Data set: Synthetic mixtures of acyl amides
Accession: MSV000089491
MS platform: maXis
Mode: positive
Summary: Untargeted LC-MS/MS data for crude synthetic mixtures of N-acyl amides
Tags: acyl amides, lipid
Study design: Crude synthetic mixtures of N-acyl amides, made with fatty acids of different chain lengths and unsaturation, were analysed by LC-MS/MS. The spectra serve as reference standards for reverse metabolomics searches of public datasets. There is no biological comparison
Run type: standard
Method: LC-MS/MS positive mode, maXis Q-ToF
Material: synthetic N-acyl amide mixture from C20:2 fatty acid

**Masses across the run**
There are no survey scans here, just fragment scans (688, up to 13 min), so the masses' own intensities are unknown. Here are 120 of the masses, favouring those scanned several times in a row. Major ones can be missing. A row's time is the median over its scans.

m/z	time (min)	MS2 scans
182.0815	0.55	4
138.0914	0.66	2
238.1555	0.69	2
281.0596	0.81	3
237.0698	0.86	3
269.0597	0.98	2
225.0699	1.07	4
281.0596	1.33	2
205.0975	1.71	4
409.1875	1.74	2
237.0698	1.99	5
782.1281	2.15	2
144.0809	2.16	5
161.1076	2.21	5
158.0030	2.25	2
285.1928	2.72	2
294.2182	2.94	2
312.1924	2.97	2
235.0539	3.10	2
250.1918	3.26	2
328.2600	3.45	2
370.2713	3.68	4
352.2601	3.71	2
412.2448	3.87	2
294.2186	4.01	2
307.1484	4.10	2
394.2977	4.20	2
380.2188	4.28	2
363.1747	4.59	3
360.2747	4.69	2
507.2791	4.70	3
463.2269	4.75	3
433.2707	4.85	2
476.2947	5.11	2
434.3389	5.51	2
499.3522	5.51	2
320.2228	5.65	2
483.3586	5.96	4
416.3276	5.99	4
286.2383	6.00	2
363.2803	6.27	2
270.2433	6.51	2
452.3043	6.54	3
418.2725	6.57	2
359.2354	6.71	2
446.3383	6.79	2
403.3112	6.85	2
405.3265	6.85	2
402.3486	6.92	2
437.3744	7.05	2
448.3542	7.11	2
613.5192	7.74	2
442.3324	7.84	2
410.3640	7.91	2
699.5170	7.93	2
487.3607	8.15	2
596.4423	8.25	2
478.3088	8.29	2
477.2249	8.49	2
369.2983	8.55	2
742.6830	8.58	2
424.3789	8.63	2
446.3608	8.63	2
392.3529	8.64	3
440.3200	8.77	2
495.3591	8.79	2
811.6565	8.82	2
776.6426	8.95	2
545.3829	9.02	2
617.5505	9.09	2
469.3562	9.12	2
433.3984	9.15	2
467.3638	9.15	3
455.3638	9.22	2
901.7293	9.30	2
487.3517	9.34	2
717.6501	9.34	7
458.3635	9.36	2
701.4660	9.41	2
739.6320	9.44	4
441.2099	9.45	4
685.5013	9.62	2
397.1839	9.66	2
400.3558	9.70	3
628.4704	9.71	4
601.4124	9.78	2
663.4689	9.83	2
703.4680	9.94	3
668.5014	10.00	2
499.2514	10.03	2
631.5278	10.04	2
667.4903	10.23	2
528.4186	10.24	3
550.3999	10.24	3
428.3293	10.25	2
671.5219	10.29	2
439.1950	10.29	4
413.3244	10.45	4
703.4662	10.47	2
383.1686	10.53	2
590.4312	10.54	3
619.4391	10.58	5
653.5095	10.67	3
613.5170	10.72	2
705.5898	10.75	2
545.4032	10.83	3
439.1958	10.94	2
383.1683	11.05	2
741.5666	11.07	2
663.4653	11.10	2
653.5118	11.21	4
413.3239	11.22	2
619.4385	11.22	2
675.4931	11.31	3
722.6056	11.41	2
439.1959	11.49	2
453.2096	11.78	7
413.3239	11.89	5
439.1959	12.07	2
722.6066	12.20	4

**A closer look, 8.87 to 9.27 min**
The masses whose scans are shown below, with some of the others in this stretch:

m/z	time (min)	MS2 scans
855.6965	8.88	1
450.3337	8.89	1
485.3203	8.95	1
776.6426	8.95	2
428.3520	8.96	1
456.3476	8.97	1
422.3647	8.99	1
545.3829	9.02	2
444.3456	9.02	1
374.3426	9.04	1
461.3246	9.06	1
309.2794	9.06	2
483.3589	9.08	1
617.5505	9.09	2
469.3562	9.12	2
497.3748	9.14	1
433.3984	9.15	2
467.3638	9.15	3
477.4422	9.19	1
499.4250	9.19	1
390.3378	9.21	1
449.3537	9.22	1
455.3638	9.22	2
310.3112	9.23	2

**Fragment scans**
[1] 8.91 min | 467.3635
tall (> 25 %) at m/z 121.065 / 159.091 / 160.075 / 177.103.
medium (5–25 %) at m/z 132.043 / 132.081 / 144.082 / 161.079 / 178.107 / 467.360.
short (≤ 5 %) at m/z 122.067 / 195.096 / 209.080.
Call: Likely formula C30H46N2O2 ([M+H]+, ion C30H47N2O2+). Estimated probability 0.93. Likely class: Indoles and derivatives.
Fragment ions: m/z 121.065 C8H9O+; m/z 132.081 C9H10N+; m/z 159.091 C10H11N2+; m/z 160.075 C10H10NO+; m/z 177.103 C10H13N2O+; m/z 467.360 C30H47N2O2+ precursor

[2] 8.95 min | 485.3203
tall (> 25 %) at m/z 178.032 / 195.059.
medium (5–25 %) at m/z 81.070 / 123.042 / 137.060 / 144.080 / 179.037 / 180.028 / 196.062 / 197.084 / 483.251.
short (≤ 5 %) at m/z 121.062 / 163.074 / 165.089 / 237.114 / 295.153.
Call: Fragments with one fitting formula: 137.060 C8H9O2+, 81.070 C6H9+. No confident formula. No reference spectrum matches.

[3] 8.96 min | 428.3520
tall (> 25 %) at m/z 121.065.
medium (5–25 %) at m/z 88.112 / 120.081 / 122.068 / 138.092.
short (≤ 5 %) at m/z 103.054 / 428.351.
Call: Tentatively the lipid FA 20:2 amide of tyramine (C28H45NO2, [M+H]+). Estimated probability 0.52.
Fragment ions: m/z 88.112 C5H14N+; m/z 103.054 C8H7+; m/z 120.081 C8H10N+; m/z 121.065 C8H9O+; m/z 138.092 C8H12NO+; m/z 428.351 C28H46NO2+ precursor

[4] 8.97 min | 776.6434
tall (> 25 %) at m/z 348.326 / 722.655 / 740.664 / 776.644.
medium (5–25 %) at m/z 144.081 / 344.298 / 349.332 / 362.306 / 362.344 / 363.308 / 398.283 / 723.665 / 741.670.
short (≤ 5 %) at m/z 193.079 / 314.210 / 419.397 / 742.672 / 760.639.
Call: Mass differences fit HCl to 740.664. No confident formula. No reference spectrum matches.

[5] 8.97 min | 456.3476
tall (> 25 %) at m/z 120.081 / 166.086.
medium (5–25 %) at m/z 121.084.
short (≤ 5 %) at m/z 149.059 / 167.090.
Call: Tentatively the lipid FA 20:2 amide of phenylalanine (C29H45NO3, [M+H]+). Estimated probability 0.65.
Fragment ions: m/z 120.081 C8H10N+; m/z 149.059 C9H9O2+; m/z 166.086 C9H12NO2+

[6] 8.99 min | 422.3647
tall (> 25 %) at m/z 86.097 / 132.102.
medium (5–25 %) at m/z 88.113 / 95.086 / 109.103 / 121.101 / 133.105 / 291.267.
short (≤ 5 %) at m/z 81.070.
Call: Likely the lipid FA 20:2 amide of leucine (C26H47NO3, [M+H]+). Estimated probability 0.76.
Fragment ions: m/z 81.070 C6H9+; m/z 86.097 C5H12N+; m/z 88.113 C5H14N+; m/z 95.086 C7H11+; m/z 121.101 C9H13+; m/z 132.102 C6H14NO2+

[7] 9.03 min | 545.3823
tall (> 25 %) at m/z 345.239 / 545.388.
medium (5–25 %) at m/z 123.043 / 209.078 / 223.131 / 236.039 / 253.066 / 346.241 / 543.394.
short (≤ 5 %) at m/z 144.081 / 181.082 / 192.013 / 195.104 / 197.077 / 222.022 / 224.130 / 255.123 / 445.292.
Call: No confident formula. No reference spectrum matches.

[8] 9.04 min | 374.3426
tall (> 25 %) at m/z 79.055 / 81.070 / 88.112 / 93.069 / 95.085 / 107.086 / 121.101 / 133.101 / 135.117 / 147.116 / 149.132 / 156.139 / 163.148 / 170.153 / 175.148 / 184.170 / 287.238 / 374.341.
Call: Likely formula C25H43NO ([M+H]+, ion C25H44NO+). Estimated probability 0.93. Likely class: Fatty Acyls.
Fragment ions: m/z 79.055 C6H7+; m/z 81.070 C6H9+; m/z 88.112 C5H14N+; m/z 93.069 C7H9+; m/z 95.085 C7H11+; m/z 107.086 C8H11+; m/z 121.101 C9H13+; m/z 133.101 C10H13+; m/z 135.117 C10H15+; m/z 147.116 C11H15+; m/z 149.132 C11H17+; m/z 156.139 C9H18NO+; m/z 163.148 C12H19+; m/z 170.153 C10H20NO+; m/z 175.148 C13H19+ (C12H25NO lost); m/z 184.170 C11H22NO+ (C14H22 lost); m/z 287.238 C20H31O+ (C5H13N lost); m/z 374.341 C25H44NO+ precursor
Structure candidates for C25H43NO [M+H]+, most likely first: CCCCC=CCC=CCC=CCC=CCCCCC(=O)NCCCCC (in silico), p=0.17; something else, p=0.83

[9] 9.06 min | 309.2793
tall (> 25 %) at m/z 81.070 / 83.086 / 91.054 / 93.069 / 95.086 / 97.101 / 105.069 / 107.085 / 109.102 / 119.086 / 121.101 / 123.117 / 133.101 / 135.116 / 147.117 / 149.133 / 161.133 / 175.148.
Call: Likely formula C20H36O2 ([M+H]+, ion C20H37O2+). Estimated probability 0.92. Likely class: Fatty Acyls.
Fragment ions: m/z 81.070 C6H9+; m/z 83.086 C6H11+; m/z 91.054 C7H7+; m/z 93.069 C7H9+; m/z 95.086 C7H11+; m/z 97.101 C7H13+; m/z 105.069 C8H9+; m/z 107.085 C8H11+; m/z 109.102 C8H13+; m/z 119.086 C9H11+; m/z 121.101 C9H13+ (C11H24O2 lost); m/z 123.117 C9H15+ (C11H22O2 lost); m/z 133.101 C10H13+; m/z 135.116 C10H15+ (C10H22O2 lost); m/z 147.117 C11H15+; m/z 149.133 C11H17+ (C9H20O2 lost); m/z 161.133 C12H17+

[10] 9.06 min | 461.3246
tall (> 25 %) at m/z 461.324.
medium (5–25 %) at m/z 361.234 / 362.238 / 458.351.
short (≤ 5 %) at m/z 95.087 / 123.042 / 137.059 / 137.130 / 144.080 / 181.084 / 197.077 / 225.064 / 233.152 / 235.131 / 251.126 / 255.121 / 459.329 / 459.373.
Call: Ion formula probably C26H46NaO5+. This ion alone may not settle the call. Estimated probability 0.85.
Fragment ions: m/z 123.042 C5H8NaO2+; m/z 137.059 C8H9O2+; m/z 181.084 C8H14NaO3+; m/z 233.152 C13H22NaO2+; m/z 235.131 C12H20NaO3+; m/z 251.126 C12H20NaO4+; m/z 255.121 C11H20NaO5+; m/z 361.234 C20H34NaO4+ (C6H12O lost); m/z 461.324 C26H46NaO5+ precursor

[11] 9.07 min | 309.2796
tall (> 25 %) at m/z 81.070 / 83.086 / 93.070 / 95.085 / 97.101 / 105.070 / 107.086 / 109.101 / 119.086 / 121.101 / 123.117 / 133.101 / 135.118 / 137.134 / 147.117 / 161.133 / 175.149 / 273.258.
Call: Composition C20H37O2+; not identified further. Estimated probability 0.99.
Fragment ions: m/z 81.070 C6H9+; m/z 83.086 C6H11+; m/z 93.070 C7H9+; m/z 95.085 C7H11+; m/z 97.101 C7H13+; m/z 105.070 C8H9+; m/z 107.086 C8H11+; m/z 109.101 C8H13+; m/z 119.086 C9H11+; m/z 121.101 C9H13+ (C11H24O2 lost); m/z 123.117 C9H15+ (C11H22O2 lost); m/z 133.101 C10H13+; m/z 135.118 C10H15+ (C10H22O2 lost); m/z 147.117 C11H15+; m/z 161.133 C12H17+; m/z 273.258 C20H33+ (2 H2O lost)

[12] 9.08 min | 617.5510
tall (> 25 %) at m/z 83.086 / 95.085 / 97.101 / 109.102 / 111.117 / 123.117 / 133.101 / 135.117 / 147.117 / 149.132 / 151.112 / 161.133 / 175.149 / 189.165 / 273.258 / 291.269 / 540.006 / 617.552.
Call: Appears at about the same time as scan 9, and together they fit one molecule, C20H36O2, as [M+H]+ there and [2M+H]+ here. So this ion is probably C40H73O4+.
Fragment ions: m/z 83.086 C6H11+; m/z 95.085 C7H11+; m/z 97.101 C7H13+; m/z 109.102 C8H13+; m/z 111.117 C8H15+; m/z 123.117 C9H15+; m/z 133.101 C10H13+; m/z 135.117 C10H15+; m/z 147.117 C11H15+; m/z 149.132 C11H17+; m/z 151.112 C10H15O+; m/z 161.133 C12H17+; m/z 175.149 C13H19+; m/z 189.165 C14H21+; m/z 273.258 C20H33+; m/z 291.269 C20H35O+; m/z 617.552 C40H73O4+ precursor

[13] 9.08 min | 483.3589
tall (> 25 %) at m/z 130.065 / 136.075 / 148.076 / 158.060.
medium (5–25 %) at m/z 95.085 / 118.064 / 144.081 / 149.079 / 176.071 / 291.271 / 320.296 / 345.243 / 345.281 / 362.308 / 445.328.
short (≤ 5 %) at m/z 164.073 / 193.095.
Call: Likely formula C30H46N2O3 ([M+H]+, ion C30H47N2O3+). Estimated probability 0.79.
Fragment ions: m/z 95.085 C7H11+; m/z 118.064 C8H8N+; m/z 130.065 C9H8N+; m/z 136.075 C8H10NO+; m/z 148.076 C9H10NO+; m/z 158.060 C10H8NO+; m/z 176.071 C10H10NO2+; m/z 345.243 C22H33O3+ (C8H14N2 lost)

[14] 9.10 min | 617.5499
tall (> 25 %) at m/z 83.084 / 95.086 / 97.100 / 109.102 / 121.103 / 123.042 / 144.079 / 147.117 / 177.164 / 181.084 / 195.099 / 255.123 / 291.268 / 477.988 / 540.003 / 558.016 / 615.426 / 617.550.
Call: Comes out with scan 9, and together they fit one molecule, C20H36O2, as [M+H]+ there and [2M+H]+ here. So this ion is probably C40H73O4+.

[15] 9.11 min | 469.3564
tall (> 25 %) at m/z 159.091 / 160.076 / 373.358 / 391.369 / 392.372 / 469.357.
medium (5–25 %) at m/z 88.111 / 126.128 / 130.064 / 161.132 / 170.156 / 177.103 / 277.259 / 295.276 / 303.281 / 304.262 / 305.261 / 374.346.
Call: Fragments with one fitting formula: 161.132 C12H17+, 159.091 C10H11N2+, 126.128 C8H16N+. Ranked ion formulas (unconfirmed): C27H50ClN2O2+, score 0.12. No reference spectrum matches.

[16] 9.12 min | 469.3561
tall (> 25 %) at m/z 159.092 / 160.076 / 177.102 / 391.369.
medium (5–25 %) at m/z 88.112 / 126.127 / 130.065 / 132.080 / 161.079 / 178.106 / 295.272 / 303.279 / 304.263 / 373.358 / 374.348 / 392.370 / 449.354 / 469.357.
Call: Fragments with one fitting formula: 159.092 C10H11N2+, 130.065 C9H8N+, 88.112 C5H14N+. No confident formula. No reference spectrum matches.

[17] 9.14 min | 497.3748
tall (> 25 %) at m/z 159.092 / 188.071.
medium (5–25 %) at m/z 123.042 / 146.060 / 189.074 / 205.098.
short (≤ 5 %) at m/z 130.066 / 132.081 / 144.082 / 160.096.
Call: Composition C31H49N2O3+; not identified further. Estimated probability 1.00. Likely class: Carboxylic acids and derivatives.
Fragment ions: m/z 130.066 C9H8N+; m/z 132.081 C9H10N+; m/z 146.060 C9H8NO+; m/z 159.092 C10H11N2+; m/z 188.071 C11H10NO2+

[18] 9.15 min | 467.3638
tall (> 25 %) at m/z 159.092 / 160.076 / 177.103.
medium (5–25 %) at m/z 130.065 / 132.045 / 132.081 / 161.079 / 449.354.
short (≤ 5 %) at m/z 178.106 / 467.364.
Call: Level 3: related to FA 20:2 amide of tryptophan, with -CO (-27.9949 Da). Ion C30H47N2O2+, neutral C30H46N2O2. Treat the relationship as a lead only.
Fragment ions: m/z 130.065 C9H8N+; m/z 132.081 C9H10N+; m/z 159.092 C10H11N2+; m/z 160.076 C10H10NO+; m/z 177.103 C10H13N2O+; m/z 449.354 C30H45N2O+ (H2O lost); m/z 467.364 C30H47N2O2+ precursor

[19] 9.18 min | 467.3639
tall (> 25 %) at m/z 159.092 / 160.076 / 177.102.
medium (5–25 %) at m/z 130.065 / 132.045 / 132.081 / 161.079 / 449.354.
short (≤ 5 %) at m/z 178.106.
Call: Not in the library, but it fragments like FA 20:2 amide of tryptophan offset by -27.9949 = -CO. Likely C30H46N2O2, observed as [M+H]+. The scaffold is a hypothesis.
Fragment ions: m/z 130.065 C9H8N+; m/z 132.081 C9H10N+; m/z 159.092 C10H11N2+; m/z 160.076 C10H10NO+; m/z 177.102 C10H13N2O+; m/z 449.354 C30H45N2O+ (H2O lost)

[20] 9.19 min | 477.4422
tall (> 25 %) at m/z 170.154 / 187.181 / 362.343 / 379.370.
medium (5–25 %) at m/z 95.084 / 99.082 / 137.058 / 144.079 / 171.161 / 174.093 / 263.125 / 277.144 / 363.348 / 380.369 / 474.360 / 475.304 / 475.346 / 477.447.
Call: Ranked ion formulas (unconfirmed): C30H57N2O2+, score 0.60. The first would be C30H56N2O2 as [M+H]+. If C30H57N2O2+: assigned product ions: 362.343 C24H44NO+, 187.181 C10H23N2O+, 170.154 C10H20NO+. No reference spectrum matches.

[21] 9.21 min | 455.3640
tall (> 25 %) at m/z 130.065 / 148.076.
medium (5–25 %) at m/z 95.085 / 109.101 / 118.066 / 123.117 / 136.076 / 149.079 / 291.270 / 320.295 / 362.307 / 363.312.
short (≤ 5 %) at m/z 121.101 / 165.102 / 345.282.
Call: Ion formula probably C29H47N2O2+. Estimated probability 0.74.
Fragment ions: m/z 95.085 C7H11+; m/z 109.101 C8H13+; m/z 118.066 C8H8N+; m/z 121.101 C9H13+; m/z 123.117 C9H15+; m/z 130.065 C9H8N+; m/z 136.076 C8H10NO+; m/z 148.076 C9H10NO+; m/z 165.102 C9H13N2O+; m/z 320.295 C21H38NO+ (C8H9NO lost); m/z 362.307 C23H40NO2+ (C6H7N lost)

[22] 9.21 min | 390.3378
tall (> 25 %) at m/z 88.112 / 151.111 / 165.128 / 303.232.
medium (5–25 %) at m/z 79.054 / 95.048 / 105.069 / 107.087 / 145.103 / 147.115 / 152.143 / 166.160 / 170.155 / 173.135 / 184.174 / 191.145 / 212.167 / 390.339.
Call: Ion formula probably C25H44NO2+. Estimated probability 0.84.
Fragment ions: m/z 79.054 C6H7+; m/z 88.112 C5H14N+; m/z 105.069 C8H9+; m/z 151.111 C10H15O+; m/z 152.143 C10H18N+; m/z 165.128 C11H17O+; m/z 166.160 C11H20N+; m/z 303.232 C20H31O2+ (C5H13N lost); m/z 390.339 C25H44NO2+ precursor

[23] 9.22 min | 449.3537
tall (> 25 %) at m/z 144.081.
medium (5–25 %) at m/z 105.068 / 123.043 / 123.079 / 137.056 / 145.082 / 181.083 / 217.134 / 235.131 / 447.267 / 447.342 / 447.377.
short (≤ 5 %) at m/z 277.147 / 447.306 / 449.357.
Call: Likely formula C30H44N2O ([M+H]+, ion C30H45N2O+). Estimated probability 0.94.
Fragment ions: m/z 217.134 C13H17N2O+; m/z 449.357 C30H45N2O+ precursor

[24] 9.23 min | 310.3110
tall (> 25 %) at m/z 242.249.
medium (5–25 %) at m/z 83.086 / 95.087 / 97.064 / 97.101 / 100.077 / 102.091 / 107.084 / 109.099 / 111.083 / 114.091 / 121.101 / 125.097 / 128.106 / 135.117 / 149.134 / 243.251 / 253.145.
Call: Ion formula probably C20H40NO+. Estimated probability 0.54.
Fragment ions: m/z 83.086 C6H11+; m/z 97.064 C6H9O+; m/z 97.101 C7H13+; m/z 100.077 C5H10NO+; m/z 102.091 C5H12NO+; m/z 114.091 C6H12NO+ (C14H28 lost); m/z 121.101 C9H13+; m/z 125.097 C8H13O+ (C12H27N lost); m/z 135.117 C10H15+; m/z 242.249 C15H32NO+ (C5H8 lost)

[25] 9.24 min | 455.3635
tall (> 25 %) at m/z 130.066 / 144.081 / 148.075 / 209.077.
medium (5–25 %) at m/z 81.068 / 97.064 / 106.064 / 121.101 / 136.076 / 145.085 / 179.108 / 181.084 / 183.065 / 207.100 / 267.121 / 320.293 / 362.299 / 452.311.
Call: Ion formula probably C29H47N2O2+.

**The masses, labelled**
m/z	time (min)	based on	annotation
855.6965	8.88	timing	probably [2M+H]+ of the molecule that gives 428.3520 (tentatively FA 20:2 amide of tyramine)
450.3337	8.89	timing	probably [M+Na]+ of the molecule that gives 428.3520 (tentatively FA 20:2 amide of tyramine)
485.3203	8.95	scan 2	unlabelled
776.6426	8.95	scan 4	unlabelled
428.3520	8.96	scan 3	tentatively FA 20:2 amide of tyramine, C28H45NO2 [M+H]+
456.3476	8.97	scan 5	tentatively FA 20:2 amide of phenylalanine, C29H45NO3 [M+H]+
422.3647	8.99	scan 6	likely FA 20:2 amide of leucine, C26H47NO3 [M+H]+
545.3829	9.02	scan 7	unlabelled
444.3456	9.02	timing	probably [M+Na]+ of the molecule that gives 422.3647 (likely FA 20:2 amide of leucine)
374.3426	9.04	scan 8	probably C25H43NO [M+H]+
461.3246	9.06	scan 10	tentatively C26H46NaO5+
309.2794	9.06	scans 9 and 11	probably C20H36O2 [M+H]+
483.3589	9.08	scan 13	probably C30H46N2O3 [M+H]+
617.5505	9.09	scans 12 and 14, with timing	probably [2M+H]+ of the molecule that gives 309.2794 (C20H36O2)
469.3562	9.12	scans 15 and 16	unlabelled
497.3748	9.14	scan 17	C31H49N2O3+
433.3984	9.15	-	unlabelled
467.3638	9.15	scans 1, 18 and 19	probably C30H46N2O2 [M+H]+
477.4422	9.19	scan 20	unlabelled
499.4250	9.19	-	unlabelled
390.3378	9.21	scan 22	tentatively C25H44NO2+
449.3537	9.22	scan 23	probably C30H44N2O [M+H]+
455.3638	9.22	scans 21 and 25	tentatively C29H47N2O2+
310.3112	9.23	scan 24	tentatively C20H40NO+

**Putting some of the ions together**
- At 8.96 min, 3 masses probably come from one molecule, tentatively FA 20:2 amide of tyramine (C28H45NO2): 428.3520 [M+H]+, 450.3337 [M+Na]+ and 855.6965 [2M+H]+.
- At 8.99 min, 2 masses probably come from one molecule, likely FA 20:2 amide of leucine (C26H47NO3): 422.3647 [M+H]+ and 444.3456 [M+Na]+.
- At 9.06 min, 2 masses probably come from one molecule, C20H36O2: 309.2794 [M+H]+ and 617.5505 [2M+H]+.